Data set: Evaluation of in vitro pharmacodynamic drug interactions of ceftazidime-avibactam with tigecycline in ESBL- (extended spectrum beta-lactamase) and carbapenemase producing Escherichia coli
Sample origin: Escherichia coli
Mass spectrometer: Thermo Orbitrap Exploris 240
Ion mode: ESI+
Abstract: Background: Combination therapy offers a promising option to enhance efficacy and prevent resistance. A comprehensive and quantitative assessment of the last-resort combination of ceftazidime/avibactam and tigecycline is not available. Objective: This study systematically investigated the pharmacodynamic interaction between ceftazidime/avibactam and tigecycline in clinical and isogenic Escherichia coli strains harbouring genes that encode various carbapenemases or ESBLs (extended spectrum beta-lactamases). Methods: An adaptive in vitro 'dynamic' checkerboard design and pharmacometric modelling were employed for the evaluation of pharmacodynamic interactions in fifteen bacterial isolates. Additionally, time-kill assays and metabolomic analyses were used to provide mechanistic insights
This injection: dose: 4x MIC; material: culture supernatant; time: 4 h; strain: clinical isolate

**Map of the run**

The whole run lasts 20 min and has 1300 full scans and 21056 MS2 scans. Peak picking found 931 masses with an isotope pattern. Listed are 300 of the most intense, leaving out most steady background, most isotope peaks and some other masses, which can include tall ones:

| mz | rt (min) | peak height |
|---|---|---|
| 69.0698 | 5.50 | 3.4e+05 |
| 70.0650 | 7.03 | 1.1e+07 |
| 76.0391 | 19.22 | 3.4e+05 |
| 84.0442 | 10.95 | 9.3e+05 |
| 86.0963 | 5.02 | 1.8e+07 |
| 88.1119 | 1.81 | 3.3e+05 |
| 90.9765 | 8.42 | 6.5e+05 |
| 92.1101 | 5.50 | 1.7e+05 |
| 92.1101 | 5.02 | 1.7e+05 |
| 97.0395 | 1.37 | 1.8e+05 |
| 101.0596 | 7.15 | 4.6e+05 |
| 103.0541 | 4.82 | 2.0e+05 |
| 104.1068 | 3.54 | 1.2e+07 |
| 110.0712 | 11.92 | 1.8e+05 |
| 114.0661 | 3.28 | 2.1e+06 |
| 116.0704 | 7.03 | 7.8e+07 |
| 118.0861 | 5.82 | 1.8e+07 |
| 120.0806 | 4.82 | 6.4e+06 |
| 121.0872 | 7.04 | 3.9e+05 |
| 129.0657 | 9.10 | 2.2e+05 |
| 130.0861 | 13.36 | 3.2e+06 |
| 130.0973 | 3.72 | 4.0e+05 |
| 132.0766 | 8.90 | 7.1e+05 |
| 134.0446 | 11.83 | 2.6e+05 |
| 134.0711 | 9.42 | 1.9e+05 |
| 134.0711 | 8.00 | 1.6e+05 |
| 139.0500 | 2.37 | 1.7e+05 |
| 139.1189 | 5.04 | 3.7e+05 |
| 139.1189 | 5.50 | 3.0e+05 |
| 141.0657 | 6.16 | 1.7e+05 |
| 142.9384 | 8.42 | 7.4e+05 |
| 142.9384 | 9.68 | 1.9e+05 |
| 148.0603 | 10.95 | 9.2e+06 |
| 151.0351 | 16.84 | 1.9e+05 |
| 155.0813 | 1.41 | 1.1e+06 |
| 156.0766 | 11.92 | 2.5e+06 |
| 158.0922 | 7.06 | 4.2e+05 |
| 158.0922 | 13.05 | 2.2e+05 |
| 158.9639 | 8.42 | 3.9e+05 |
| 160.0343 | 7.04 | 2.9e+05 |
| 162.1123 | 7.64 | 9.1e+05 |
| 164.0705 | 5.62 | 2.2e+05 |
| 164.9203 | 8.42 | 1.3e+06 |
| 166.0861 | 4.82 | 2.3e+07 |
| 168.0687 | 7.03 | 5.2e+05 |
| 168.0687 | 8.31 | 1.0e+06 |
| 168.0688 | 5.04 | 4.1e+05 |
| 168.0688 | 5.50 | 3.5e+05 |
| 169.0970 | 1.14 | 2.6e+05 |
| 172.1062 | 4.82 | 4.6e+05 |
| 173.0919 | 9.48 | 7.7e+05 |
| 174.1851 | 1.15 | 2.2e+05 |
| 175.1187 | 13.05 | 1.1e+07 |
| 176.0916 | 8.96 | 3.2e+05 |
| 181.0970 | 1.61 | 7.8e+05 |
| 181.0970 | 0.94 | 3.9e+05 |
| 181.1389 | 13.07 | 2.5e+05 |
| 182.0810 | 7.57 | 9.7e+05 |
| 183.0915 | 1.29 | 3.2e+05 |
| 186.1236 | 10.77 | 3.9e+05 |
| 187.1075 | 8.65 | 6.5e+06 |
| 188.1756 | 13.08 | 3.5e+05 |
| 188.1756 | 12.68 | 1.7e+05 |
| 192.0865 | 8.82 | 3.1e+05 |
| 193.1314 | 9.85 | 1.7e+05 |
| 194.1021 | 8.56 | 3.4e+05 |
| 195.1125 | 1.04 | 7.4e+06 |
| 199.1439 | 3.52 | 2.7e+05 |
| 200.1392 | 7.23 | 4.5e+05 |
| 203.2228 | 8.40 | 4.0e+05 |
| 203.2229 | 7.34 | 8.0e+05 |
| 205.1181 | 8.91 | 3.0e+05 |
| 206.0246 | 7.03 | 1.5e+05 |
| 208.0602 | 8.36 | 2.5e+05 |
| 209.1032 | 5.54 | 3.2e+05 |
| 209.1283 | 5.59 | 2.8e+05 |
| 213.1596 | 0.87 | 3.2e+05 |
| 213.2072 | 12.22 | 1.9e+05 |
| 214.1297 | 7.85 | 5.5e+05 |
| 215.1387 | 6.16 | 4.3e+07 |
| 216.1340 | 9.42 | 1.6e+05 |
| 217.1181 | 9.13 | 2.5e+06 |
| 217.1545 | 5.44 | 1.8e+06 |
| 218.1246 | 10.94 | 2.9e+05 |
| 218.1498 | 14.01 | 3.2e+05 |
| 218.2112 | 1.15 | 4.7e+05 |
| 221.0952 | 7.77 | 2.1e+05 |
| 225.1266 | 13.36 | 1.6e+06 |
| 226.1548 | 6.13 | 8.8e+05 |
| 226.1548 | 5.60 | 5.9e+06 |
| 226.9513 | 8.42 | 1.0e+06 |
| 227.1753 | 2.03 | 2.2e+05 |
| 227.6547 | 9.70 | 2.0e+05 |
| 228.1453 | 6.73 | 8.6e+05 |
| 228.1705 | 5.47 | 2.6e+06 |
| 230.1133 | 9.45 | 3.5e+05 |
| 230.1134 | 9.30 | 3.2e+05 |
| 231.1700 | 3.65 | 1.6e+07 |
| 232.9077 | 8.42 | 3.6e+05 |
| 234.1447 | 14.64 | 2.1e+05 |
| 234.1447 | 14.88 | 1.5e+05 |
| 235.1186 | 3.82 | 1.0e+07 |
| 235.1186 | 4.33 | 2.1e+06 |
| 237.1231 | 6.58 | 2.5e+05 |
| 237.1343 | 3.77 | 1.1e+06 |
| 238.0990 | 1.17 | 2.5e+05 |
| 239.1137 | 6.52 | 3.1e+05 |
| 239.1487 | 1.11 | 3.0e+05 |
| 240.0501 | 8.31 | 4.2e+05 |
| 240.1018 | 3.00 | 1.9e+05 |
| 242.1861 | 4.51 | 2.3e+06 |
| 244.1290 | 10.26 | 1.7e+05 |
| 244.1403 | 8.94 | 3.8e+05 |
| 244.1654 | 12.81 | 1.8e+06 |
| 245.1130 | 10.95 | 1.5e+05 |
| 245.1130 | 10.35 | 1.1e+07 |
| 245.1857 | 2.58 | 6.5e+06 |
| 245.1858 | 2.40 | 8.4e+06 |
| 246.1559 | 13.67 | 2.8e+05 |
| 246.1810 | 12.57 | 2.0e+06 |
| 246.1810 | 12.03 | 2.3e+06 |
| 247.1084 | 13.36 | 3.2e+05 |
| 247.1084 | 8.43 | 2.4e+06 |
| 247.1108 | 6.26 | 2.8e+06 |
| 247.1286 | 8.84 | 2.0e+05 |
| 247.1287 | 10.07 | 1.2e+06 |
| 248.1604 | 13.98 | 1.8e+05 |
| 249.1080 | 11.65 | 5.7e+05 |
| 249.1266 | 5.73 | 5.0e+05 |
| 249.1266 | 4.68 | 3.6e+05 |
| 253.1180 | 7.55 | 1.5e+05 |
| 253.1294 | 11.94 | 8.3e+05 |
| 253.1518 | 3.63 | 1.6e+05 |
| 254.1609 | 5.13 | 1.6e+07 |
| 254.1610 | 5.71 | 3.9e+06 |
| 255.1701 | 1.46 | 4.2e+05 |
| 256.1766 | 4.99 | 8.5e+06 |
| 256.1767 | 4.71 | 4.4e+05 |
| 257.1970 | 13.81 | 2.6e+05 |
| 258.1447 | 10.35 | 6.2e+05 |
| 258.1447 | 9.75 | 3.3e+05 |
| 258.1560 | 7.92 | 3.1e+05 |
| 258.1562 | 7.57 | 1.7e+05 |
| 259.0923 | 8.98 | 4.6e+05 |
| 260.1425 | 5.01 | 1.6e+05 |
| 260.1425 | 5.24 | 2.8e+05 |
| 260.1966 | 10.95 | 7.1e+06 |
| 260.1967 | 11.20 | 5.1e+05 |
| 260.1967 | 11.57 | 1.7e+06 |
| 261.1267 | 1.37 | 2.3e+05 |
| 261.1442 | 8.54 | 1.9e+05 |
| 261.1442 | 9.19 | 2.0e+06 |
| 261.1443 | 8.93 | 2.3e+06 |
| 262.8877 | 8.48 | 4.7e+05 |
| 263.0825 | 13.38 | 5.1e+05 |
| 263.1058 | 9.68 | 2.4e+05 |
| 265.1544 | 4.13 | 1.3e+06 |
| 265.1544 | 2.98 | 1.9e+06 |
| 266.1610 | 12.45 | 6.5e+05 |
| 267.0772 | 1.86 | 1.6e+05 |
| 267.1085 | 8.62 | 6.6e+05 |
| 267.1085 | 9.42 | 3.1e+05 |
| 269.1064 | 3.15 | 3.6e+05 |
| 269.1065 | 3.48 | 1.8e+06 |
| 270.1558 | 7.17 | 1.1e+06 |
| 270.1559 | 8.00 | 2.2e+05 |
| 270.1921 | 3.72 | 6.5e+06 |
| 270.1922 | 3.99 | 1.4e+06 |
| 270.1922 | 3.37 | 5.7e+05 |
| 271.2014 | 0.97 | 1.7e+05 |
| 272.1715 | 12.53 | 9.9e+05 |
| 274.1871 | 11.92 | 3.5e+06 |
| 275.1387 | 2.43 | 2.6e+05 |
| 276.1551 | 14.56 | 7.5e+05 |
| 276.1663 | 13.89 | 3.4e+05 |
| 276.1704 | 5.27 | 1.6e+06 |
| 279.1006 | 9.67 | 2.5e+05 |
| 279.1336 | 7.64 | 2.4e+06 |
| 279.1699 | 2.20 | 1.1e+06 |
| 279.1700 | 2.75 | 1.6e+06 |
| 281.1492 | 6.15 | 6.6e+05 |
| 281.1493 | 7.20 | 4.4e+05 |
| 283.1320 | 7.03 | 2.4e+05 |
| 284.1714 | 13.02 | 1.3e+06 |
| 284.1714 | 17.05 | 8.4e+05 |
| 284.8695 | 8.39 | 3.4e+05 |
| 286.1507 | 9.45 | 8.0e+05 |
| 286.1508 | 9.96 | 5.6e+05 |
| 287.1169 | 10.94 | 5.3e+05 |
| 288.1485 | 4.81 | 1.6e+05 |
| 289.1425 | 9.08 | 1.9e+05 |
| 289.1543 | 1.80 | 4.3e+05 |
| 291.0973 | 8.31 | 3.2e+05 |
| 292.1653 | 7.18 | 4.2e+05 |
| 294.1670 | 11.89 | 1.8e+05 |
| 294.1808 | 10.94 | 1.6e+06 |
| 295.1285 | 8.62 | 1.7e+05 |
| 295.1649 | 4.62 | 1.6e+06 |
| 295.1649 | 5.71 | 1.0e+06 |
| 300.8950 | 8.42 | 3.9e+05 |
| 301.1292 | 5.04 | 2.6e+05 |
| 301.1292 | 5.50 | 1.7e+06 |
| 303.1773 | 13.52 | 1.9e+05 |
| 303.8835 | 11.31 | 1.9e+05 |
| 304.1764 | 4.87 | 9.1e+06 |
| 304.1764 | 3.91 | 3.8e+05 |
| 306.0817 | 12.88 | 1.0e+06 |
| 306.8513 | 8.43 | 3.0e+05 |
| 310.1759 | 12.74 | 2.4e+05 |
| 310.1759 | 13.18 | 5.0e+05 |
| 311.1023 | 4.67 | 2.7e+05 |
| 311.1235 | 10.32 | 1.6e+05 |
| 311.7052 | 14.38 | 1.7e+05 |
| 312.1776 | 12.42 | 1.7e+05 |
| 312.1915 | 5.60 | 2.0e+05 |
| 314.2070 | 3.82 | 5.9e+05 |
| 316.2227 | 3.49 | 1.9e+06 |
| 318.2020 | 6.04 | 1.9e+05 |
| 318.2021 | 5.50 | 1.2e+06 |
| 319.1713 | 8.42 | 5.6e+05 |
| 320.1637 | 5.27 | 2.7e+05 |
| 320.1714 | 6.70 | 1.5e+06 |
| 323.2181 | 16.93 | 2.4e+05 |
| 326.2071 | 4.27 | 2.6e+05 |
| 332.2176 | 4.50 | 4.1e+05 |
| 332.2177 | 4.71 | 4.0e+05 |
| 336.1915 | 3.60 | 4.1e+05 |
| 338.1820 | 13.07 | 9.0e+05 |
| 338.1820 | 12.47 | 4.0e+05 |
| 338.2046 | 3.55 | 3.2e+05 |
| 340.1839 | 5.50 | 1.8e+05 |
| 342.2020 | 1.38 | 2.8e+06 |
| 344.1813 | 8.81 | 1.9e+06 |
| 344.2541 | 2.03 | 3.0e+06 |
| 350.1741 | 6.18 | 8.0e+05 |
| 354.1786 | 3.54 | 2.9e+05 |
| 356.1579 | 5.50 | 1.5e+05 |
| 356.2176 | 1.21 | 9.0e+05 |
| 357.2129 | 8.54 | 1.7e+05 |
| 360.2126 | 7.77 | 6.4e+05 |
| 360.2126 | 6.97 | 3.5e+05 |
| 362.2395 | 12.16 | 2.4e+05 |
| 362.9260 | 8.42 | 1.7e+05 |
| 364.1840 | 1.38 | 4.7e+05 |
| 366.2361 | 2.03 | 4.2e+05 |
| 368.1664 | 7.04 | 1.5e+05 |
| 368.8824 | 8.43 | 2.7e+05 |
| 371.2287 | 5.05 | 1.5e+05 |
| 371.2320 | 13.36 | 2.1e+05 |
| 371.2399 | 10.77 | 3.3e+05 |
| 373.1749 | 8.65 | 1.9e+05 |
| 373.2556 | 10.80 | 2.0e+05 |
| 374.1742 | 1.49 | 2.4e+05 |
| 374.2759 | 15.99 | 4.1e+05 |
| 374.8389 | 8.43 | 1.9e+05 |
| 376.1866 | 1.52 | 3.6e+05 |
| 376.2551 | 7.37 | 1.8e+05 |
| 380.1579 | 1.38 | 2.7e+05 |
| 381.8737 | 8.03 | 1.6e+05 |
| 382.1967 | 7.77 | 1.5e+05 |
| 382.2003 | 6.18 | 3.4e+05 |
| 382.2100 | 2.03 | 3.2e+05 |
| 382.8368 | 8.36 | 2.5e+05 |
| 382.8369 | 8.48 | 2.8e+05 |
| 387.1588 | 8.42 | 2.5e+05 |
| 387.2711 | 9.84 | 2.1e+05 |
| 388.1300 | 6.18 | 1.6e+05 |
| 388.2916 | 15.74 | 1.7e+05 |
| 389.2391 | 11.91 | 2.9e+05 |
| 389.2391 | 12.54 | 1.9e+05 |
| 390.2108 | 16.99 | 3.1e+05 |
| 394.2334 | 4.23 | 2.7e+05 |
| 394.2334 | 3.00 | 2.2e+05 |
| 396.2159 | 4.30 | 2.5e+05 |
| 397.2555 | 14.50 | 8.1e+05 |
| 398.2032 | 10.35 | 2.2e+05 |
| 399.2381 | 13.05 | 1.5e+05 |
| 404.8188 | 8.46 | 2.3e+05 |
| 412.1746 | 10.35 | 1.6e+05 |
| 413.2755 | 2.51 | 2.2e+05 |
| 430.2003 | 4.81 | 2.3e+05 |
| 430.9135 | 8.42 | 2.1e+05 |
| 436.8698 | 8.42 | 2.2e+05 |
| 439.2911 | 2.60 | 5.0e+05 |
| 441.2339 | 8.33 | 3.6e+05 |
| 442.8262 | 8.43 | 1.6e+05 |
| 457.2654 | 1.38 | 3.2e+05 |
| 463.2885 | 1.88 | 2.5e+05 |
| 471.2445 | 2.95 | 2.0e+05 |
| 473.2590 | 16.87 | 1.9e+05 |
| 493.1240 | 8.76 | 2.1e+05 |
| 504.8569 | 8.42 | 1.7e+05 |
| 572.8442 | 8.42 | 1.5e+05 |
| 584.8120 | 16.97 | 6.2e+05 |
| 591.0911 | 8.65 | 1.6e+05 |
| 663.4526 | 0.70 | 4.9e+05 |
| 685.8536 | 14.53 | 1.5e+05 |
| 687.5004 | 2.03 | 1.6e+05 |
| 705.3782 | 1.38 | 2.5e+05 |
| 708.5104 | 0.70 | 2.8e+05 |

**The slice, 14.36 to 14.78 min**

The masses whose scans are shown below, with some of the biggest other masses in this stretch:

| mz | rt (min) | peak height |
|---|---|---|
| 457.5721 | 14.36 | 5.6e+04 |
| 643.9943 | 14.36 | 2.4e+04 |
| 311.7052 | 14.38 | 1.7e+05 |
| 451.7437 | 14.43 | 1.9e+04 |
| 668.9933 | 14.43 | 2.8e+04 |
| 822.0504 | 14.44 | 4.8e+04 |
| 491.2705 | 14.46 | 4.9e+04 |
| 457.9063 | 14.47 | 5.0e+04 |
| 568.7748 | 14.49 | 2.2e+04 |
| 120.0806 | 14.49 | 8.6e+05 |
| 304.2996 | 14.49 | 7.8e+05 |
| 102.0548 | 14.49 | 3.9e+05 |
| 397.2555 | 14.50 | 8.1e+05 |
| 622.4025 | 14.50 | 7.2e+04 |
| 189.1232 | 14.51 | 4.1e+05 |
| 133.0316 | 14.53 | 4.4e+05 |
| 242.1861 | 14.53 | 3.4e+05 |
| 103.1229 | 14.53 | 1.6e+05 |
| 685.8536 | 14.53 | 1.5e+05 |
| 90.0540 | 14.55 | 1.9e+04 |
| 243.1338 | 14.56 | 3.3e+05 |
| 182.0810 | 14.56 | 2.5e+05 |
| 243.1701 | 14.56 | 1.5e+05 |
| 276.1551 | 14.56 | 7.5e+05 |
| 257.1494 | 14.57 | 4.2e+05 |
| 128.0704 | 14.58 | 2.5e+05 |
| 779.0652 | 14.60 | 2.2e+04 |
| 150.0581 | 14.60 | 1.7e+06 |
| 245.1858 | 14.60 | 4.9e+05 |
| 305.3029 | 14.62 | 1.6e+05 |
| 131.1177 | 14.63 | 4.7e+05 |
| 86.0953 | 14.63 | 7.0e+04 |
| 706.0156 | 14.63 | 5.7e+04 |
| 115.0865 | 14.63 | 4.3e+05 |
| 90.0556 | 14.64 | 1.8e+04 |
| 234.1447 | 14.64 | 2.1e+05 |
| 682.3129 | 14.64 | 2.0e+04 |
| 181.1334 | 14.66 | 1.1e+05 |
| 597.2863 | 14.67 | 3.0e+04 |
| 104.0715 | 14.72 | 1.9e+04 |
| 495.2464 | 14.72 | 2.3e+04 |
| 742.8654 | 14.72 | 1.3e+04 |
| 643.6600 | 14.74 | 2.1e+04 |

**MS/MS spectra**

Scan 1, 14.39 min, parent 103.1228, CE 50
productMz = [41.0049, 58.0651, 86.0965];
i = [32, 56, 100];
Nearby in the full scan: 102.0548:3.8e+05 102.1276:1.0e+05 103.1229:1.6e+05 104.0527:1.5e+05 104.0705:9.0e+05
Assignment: Ion C5H15N2+, likely [M+H]+ of C5H14N2; structure open. Confidence 0.93.
Peak assignments: 58.0651 C3H8N+ loss of C2H7N | 86.0965 C5H12N+ loss of NH3
Ranked candidates for C5H14N2 [M+H]+: Dimethylaminopropylamine, CN(C)CCCN (0.07) | N-Isopropylethylenediamine, CC(C)NCCN (0.06) | 2-N'-ethylpropane-2,2-diamine, CCNC(C)(C)N (0.04) | not listed (0.83)

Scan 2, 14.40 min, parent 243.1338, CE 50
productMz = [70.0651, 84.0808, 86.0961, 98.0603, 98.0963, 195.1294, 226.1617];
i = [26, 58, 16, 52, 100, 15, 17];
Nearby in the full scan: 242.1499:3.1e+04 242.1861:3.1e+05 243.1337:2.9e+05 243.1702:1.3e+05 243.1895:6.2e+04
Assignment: The ion is C11H19N2O4+. Confidence 0.99.
Peak assignments: 70.0651 C4H8N+ | 84.0808 C5H10N+ | 86.0961 C5H12N+ | 98.0603 C5H8NO+ | 98.0963 C6H12N+

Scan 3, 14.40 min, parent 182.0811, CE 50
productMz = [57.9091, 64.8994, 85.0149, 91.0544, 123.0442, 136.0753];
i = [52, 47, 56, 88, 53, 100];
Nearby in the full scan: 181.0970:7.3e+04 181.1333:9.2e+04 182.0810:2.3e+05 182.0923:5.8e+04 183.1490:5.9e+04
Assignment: Ion C9H12NO3+, likely [M+H]+ of C9H11NO3; structure open. Confidence 0.95.
Peak assignments: 91.0544 C7H7+ loss of C2H5NO3 | 123.0442 C7H7O2+ loss of C2H5NO | 136.0753 C8H10NO+ loss of CH2O2
Ranked candidates for C9H11NO3 [M+H]+: Tyrosine, NC(Cc1ccc(O)cc1)C(=O)O (0.29) | 3-Hydroxyphenylalanine, NC(Cc1cccc(O)c1)C(=O)O (0.05) | not listed (0.66)

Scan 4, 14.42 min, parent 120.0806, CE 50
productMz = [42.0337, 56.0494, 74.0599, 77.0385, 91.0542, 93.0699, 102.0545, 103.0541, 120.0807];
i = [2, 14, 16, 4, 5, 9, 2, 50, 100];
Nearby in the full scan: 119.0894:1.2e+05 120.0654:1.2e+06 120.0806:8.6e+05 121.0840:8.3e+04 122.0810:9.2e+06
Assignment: The ion is C8H10N+. Possibly formed in the source. Confidence 1.00.
Peak assignments: 42.0337 C2H4N+ loss of C6H6 | 56.0494 C3H6N+ loss of C5H4 | 77.0385 C6H5+ loss of C2H5N | 91.0542 C7H7+ loss of CH3N | 93.0699 C7H9+ loss of HCN | 103.0541 C8H7+ loss of NH3 | 120.0807 C8H10N+ precursor

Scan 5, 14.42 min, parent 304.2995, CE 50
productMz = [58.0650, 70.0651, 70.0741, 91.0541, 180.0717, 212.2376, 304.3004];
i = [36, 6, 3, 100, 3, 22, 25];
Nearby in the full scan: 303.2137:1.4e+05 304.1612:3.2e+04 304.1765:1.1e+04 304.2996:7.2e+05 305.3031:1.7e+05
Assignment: The ion is C21H38N+. Confidence 1.00. Class: Benzene and substituted derivatives.
Peak assignments: 58.0650 C3H8N+ | 70.0651 C4H8N+ | 91.0541 C7H7+ | 212.2376 C14H30N+ loss of C7H8 | 304.3004 C21H38N+ precursor

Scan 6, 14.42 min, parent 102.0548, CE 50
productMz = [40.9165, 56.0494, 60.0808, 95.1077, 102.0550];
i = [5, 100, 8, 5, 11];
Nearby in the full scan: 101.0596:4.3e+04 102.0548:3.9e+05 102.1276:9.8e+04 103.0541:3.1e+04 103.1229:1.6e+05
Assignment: The ion is C4H8NO2+. Confidence 1.00. Class: Carboxylic acids and derivatives. Possibly formed in the source.
Peak assignments: 56.0494 C3H6N+ loss of CH2O2 | 102.0550 C4H8NO2+ precursor

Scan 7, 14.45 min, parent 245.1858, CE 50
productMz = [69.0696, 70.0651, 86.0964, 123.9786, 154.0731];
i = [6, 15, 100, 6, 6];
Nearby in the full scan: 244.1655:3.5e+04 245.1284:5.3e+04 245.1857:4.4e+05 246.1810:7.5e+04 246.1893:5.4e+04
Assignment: Ion C12H25N2O3+, likely [M+H]+ of C12H24N2O3; structure open. Confidence 0.98.
Peak assignments: 69.0696 C5H9+ | 70.0651 C4H8N+ | 86.0964 C5H12N+

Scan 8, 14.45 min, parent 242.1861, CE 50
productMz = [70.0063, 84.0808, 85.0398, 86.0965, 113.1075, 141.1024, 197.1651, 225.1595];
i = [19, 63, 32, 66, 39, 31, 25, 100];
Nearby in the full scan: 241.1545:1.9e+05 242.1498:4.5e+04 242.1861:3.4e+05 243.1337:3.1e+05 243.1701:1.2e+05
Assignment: Ion C12H24N3O2+, likely [M+H]+ of C12H23N3O2; structure open. Confidence 0.73.
Peak assignments: 84.0808 C5H10N+ | 85.0398 C3H5N2O+ | 86.0965 C5H12N+ | 113.1075 C6H13N2+ | 141.1024 C7H13N2O+ | 197.1651 C11H21N2O+ loss of CH3NO | 225.1595 C12H21N2O2+ loss of NH3
Ranked candidates for C12H23N3O2 [M+H]+: 3-(4-aminobutyl)-6-(2-methylpropyl)piperazine-2,5-dione, CC(C)CC1NC(=O)C(CCCCN)NC1=O (0.34) | 3-(4-aminobutyl)-6-[(2S)-butan-2-yl]piperazine-2,5-dione, CCC(C)C1NC(=O)C(CCCCN)NC1=O (in silico) (0.12) | not listed (0.54)

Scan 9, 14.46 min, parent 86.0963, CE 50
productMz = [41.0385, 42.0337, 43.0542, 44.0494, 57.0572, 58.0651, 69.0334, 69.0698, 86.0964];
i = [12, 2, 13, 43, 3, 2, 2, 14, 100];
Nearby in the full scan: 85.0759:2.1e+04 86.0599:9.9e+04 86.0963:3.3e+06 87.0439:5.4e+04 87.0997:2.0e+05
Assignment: The ion is C5H12N+. Possibly formed in the source. Confidence 1.00.
Peak assignments: 41.0385 C3H5+ loss of C2H7N | 42.0337 C2H4N+ loss of C3H8 | 43.0542 C3H7+ loss of C2H5N | 44.0494 C2H6N+ loss of C3H6 | 58.0651 C3H8N+ loss of C2H4 | 69.0698 C5H9+ loss of NH3 | 86.0964 C5H12N+ precursor

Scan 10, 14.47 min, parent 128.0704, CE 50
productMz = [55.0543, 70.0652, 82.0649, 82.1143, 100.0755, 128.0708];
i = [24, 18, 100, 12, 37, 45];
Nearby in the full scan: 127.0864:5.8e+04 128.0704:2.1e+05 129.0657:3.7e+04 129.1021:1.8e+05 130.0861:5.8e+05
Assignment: Ion C6H10NO2+, likely [M+H]+ of C6H9NO2; structure open. Confidence 0.73.
Peak assignments: 55.0543 C4H7+ loss of C2H3NO2 | 70.0652 C4H8N+ loss of C2H2O2 | 82.0649 C5H8N+ loss of CH2O2 | 100.0755 C5H10NO+ loss of CO | 128.0708 C6H10NO2+ precursor

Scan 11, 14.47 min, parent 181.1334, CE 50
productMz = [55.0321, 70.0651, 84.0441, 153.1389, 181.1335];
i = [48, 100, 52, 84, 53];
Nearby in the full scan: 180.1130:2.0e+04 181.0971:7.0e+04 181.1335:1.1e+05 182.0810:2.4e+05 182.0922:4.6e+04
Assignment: The ion is C10H17N2O+. Confidence 1.00.
Peak assignments: 70.0651 C4H8N+ | 84.0441 C4H6NO+ loss of C6H11N | 153.1389 C9H17N2+ loss of CO | 181.1335 C10H17N2O+ precursor

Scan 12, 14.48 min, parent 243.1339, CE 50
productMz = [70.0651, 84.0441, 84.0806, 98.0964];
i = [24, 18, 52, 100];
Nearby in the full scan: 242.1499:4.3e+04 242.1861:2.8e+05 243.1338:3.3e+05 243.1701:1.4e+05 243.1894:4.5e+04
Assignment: The ion is C11H19N2O4+. Confidence 0.99.
Peak assignments: 70.0651 C4H8N+ | 84.0441 C4H6NO+ | 84.0806 C5H10N+ | 98.0964 C6H12N+

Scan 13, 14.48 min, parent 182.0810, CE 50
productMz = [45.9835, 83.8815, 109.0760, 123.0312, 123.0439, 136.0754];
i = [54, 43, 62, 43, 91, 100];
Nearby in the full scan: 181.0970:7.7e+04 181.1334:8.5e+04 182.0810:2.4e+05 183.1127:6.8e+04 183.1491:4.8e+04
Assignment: The ion is C9H12NO3+. Confidence 1.00.
Peak assignments: 123.0312 C6H5NO2+• | 123.0439 C7H7O2+ loss of C2H5NO | 136.0754 C8H10NO+ loss of CH2O2
Ranked candidates for C9H11NO3 [M+H]+: Adrenalone, CNCC(=O)c1ccc(O)c(O)c1 (0.13) | Tyrosine, NC(Cc1ccc(O)cc1)C(=O)O (0.07) | not listed (0.80)

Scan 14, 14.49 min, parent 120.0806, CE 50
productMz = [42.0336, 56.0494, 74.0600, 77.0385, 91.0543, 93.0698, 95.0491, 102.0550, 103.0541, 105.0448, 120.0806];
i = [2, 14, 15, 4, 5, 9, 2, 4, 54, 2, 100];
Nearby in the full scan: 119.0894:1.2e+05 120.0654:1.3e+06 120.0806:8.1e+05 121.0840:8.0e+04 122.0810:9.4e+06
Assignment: The ion is C8H10N+. Possibly formed in the source. Confidence 1.00.
Peak assignments: 56.0494 C3H6N+ loss of C5H4 | 77.0385 C6H5+ loss of C2H5N | 91.0543 C7H7+ loss of CH3N | 93.0698 C7H9+ loss of HCN | 103.0541 C8H7+ loss of NH3 | 120.0806 C8H10N+ precursor

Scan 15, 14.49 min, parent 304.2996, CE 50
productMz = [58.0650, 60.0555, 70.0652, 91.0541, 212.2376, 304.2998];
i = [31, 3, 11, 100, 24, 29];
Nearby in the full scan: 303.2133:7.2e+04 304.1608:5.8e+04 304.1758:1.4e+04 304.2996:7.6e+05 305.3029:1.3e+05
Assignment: The ion is C21H38N+. Confidence 1.00. Class: Benzene and substituted derivatives.
Peak assignments: 58.0650 C3H8N+ | 70.0652 C4H8N+ | 91.0541 C7H7+ | 212.2376 C14H30N+ loss of C7H8 | 304.2998 C21H38N+ precursor

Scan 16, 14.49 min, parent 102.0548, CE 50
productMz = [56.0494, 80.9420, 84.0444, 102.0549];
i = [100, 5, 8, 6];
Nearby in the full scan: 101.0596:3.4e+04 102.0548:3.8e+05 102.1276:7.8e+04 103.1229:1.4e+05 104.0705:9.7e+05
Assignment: The ion is C4H8NO2+. Possibly formed in the source. Confidence 1.00.
Peak assignments: 56.0494 C3H6N+ loss of CH2O2 | 84.0444 C4H6NO+ loss of H2O | 102.0549 C4H8NO2+ precursor

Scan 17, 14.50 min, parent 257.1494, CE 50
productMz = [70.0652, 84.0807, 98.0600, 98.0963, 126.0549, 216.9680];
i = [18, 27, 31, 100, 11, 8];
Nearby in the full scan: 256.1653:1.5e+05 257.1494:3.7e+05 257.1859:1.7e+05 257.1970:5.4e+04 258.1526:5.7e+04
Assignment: Ion C12H21N2O4+, likely [M+H]+ of C12H20N2O4; structure open. Confidence 0.76.
Peak assignments: 70.0652 C4H8N+ | 84.0807 C5H10N+ | 98.0600 C5H8NO+ | 98.0963 C6H12N+ | 126.0549 C6H8NO2+
Ranked candidates for C12H20N2O4 [M+H]+: CCC(C)C(NC(=O)CN1CCCC1=O)C(=O)O (0.10) | CC(C)CC(NC(=O)C1CCCN1C=O)C(=O)O (in silico) (0.06) | CCC(C)C(NC(=O)C1CCCN1C=O)C(=O)O (in silico) (0.05) | CC(C)CC(NC(=O)CN1CCCC1=O)C(=O)O (0.03) | not listed (0.76)

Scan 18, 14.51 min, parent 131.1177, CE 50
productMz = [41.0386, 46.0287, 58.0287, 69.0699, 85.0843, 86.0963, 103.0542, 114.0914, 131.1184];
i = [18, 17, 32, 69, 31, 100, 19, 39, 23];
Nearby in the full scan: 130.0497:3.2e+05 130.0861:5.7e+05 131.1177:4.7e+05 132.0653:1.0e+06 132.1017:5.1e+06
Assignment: Ion C6H15N2O+, likely [M+H]+ of C6H14N2O; structure open. Confidence 0.97.
Peak assignments: 41.0386 C3H5+ loss of C3H10N2O | 46.0287 CH4NO+ loss of C5H11N | 58.0287 C2H4NO+ loss of C4H11N | 69.0699 C5H9+ loss of CH6N2O | 86.0963 C5H12N+ loss of CH3NO | 114.0914 C6H12NO+ loss of NH3 | 131.1184 C6H15N2O+ precursor
Ranked candidates for C6H14N2O [M+H]+: N-(5-aminopentyl)formamide, NCCCCCNC=O (0.45) | not listed (0.55)

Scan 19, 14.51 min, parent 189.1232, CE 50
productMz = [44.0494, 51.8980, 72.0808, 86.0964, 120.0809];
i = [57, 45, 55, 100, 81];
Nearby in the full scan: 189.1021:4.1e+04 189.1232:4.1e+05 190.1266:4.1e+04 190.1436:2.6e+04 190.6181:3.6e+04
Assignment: The ion is C8H17N2O3+. Confidence 0.99.
Peak assignments: 44.0494 C2H6N+ | 72.0808 C4H10N+ | 86.0964 C5H12N+

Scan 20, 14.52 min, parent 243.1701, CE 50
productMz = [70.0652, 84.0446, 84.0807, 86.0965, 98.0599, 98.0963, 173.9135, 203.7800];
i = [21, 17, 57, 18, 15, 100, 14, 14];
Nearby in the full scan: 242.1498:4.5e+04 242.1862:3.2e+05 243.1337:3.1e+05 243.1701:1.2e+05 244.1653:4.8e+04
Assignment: The ion is C12H23N2O3+. Confidence 0.96.
Peak assignments: 70.0652 C4H8N+ | 84.0446 C4H6NO+ | 84.0807 C5H10N+ | 86.0965 C5H12N+ | 98.0599 C5H8NO+ | 98.0963 C6H12N+

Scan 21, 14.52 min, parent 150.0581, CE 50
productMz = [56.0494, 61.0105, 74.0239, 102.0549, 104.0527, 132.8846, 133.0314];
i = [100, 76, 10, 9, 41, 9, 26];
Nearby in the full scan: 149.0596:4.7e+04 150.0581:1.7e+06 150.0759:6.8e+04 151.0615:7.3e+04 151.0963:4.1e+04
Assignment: [M+H]+, C5H11NO2S, CSCCC(N)C(=O)O, Methionine [level 2].
Peak assignments: 56.0494 C3H6N+ loss of C2H6O2S | 61.0105 C2H5S+ loss of C3H7NO2 | 102.0549 C4H8NO2+ loss of CH4S | 104.0527 C4H10NS+ loss of CH2O2 | 133.0314 C5H9O2S+ loss of NH3

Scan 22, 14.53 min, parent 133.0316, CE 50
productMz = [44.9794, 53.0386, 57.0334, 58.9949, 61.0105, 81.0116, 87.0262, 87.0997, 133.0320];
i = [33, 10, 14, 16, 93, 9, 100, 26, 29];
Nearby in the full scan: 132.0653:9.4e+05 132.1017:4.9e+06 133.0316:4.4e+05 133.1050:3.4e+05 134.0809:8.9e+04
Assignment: The ion is C5H9O2S+. Confidence 1.00.
Peak assignments: 44.9794 CHS+ loss of C4H8O2 | 53.0386 C4H5+ loss of CH4O2S | 57.0334 C3H5O+ loss of C2H4OS | 58.9949 C2H3S+ loss of C3H6O2 | 61.0105 C2H5S+ loss of C3H4O2 | 87.0262 C4H7S+ loss of CH2O2 | 133.0320 C5H9O2S+ precursor

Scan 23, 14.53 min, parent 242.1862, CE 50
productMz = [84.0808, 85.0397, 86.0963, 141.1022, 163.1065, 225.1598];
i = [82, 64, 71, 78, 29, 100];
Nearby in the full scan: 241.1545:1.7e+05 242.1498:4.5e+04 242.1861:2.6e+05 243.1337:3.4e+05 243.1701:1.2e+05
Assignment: The ion is C12H24N3O2+. Confidence 0.98.
Peak assignments: 84.0808 C5H10N+ | 85.0397 C3H5N2O+ | 86.0963 C5H12N+ | 141.1022 C7H13N2O+ | 225.1598 C12H21N2O2+ loss of NH3

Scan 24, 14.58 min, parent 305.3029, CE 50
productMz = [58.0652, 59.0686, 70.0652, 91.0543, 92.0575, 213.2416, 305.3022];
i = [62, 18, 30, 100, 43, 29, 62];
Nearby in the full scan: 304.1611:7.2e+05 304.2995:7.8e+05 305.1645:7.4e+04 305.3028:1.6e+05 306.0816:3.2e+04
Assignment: [M]+ of C21H38N: Benzododecinium, CCCCCCCCCCCC[N+](C)(C)Cc1ccccc1, or an isomer much like it. Confidence 0.90. Class: Benzene and substituted derivatives. The selected precursor is its M+1 isotope peak.

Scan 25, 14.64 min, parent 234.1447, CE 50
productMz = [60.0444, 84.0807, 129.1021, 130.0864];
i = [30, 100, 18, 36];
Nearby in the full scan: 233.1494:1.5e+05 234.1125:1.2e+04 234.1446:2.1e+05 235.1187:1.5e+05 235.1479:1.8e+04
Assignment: Ion C9H20N3O4+, likely [M+H]+ of C9H19N3O4; structure open. Confidence 0.99.
Peak assignments: 60.0444 C2H6NO+ | 84.0807 C5H10N+ | 129.1021 C6H13N2O+ | 130.0864 C6H12NO2+
Ranked candidates for C9H19N3O4 [M+H]+: Seryl-lysine, NCCCCC(NC(=O)C(N)CO)C(=O)O (0.33) | Lysyl-serine, NCCCCC(N)C(=O)NC(CO)C(=O)O (0.05) | not listed (0.62)

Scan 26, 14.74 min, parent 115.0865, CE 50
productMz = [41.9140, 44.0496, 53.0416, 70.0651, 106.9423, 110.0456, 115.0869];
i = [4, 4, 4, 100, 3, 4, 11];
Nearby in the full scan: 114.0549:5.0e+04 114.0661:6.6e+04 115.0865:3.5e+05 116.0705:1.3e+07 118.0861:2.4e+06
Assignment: Ion C5H11N2O+, likely [M+H]+ of C5H10N2O; structure open. Confidence 0.92.
Peak assignments: 70.0651 C4H8N+ loss of CH3NO | 115.0869 C5H11N2O+ precursor
Ranked candidates for C5H10N2O [M+H]+: prolinamide, NC(=O)C1CCCN1 (0.25) | 3-aminopiperidin-2-one, NC1CCCNC1=O (0.05) | 2-amino-2-methylbut-3-enamide, C=CC(C)(N)C(N)=O (0.03) | not listed (0.67)

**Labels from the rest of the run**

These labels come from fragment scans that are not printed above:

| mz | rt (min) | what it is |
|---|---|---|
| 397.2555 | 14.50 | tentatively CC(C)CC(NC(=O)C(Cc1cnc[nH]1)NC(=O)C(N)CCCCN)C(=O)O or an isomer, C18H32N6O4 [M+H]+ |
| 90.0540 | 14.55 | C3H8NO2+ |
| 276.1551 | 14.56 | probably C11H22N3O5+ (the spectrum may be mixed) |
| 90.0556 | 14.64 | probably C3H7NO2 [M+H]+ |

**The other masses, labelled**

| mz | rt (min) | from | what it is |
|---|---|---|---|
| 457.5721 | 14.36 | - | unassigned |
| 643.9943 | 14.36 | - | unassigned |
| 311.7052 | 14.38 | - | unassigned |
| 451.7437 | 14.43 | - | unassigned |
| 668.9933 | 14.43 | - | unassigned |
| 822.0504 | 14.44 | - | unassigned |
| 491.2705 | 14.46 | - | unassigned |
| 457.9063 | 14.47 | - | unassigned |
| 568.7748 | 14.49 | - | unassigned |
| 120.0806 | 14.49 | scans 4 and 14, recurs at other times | C8H10N+ (perhaps background, or a peak's tail) |
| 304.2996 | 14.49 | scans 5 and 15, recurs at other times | C21H38N+ (perhaps background, or a peak's tail) |
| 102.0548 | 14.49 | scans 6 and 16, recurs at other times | C4H8NO2+ (perhaps background, or a peak's tail) |
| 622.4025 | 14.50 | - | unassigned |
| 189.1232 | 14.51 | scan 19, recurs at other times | C8H17N2O3+ (perhaps background, or a peak's tail) |
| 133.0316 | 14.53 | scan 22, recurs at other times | C5H9O2S+ (perhaps background, or a peak's tail) |
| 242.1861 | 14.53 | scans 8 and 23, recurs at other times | probably C12H23N3O2 [M+H]+ (perhaps background, or a peak's tail) |
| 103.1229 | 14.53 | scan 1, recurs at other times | probably C5H14N2 [M+H]+ (perhaps background, or a peak's tail) |
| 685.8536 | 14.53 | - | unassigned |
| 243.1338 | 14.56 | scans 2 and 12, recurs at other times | C11H19N2O4+ (perhaps background, or a peak's tail) |
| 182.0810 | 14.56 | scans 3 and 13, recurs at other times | probably C9H11NO3 [M+H]+ (perhaps background, or a peak's tail) |
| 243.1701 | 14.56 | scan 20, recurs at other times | C12H23N2O3+ (perhaps background, or a peak's tail) |
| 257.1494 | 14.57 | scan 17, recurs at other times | probably C12H20N2O4 [M+H]+ (perhaps background, or a peak's tail) |
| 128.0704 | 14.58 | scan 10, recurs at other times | probably C6H9NO2 [M+H]+ (perhaps background, or a peak's tail) |
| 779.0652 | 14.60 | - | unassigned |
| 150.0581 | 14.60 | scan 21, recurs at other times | putatively Methionine, C5H11NO2S [M+H]+ (perhaps background, or a peak's tail) |
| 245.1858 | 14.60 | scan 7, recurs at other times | probably C12H24N2O3 [M+H]+ (perhaps background, or a peak's tail) |
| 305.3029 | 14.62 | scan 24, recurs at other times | perhaps an isotope peak of C21H38N+ (perhaps background, or a peak's tail) |
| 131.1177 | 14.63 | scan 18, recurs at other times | probably C6H14N2O [M+H]+ (perhaps background, or a peak's tail) |
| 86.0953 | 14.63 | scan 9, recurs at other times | C5H12N+ (perhaps background, or a peak's tail) |
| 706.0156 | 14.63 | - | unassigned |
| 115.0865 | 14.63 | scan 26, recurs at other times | probably C5H10N2O [M+H]+ (perhaps background, or a peak's tail) |
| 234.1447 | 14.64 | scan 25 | probably C9H19N3O4 [M+H]+ |
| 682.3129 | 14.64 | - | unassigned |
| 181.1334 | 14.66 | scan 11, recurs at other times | C10H17N2O+ (perhaps background, or a peak's tail) |
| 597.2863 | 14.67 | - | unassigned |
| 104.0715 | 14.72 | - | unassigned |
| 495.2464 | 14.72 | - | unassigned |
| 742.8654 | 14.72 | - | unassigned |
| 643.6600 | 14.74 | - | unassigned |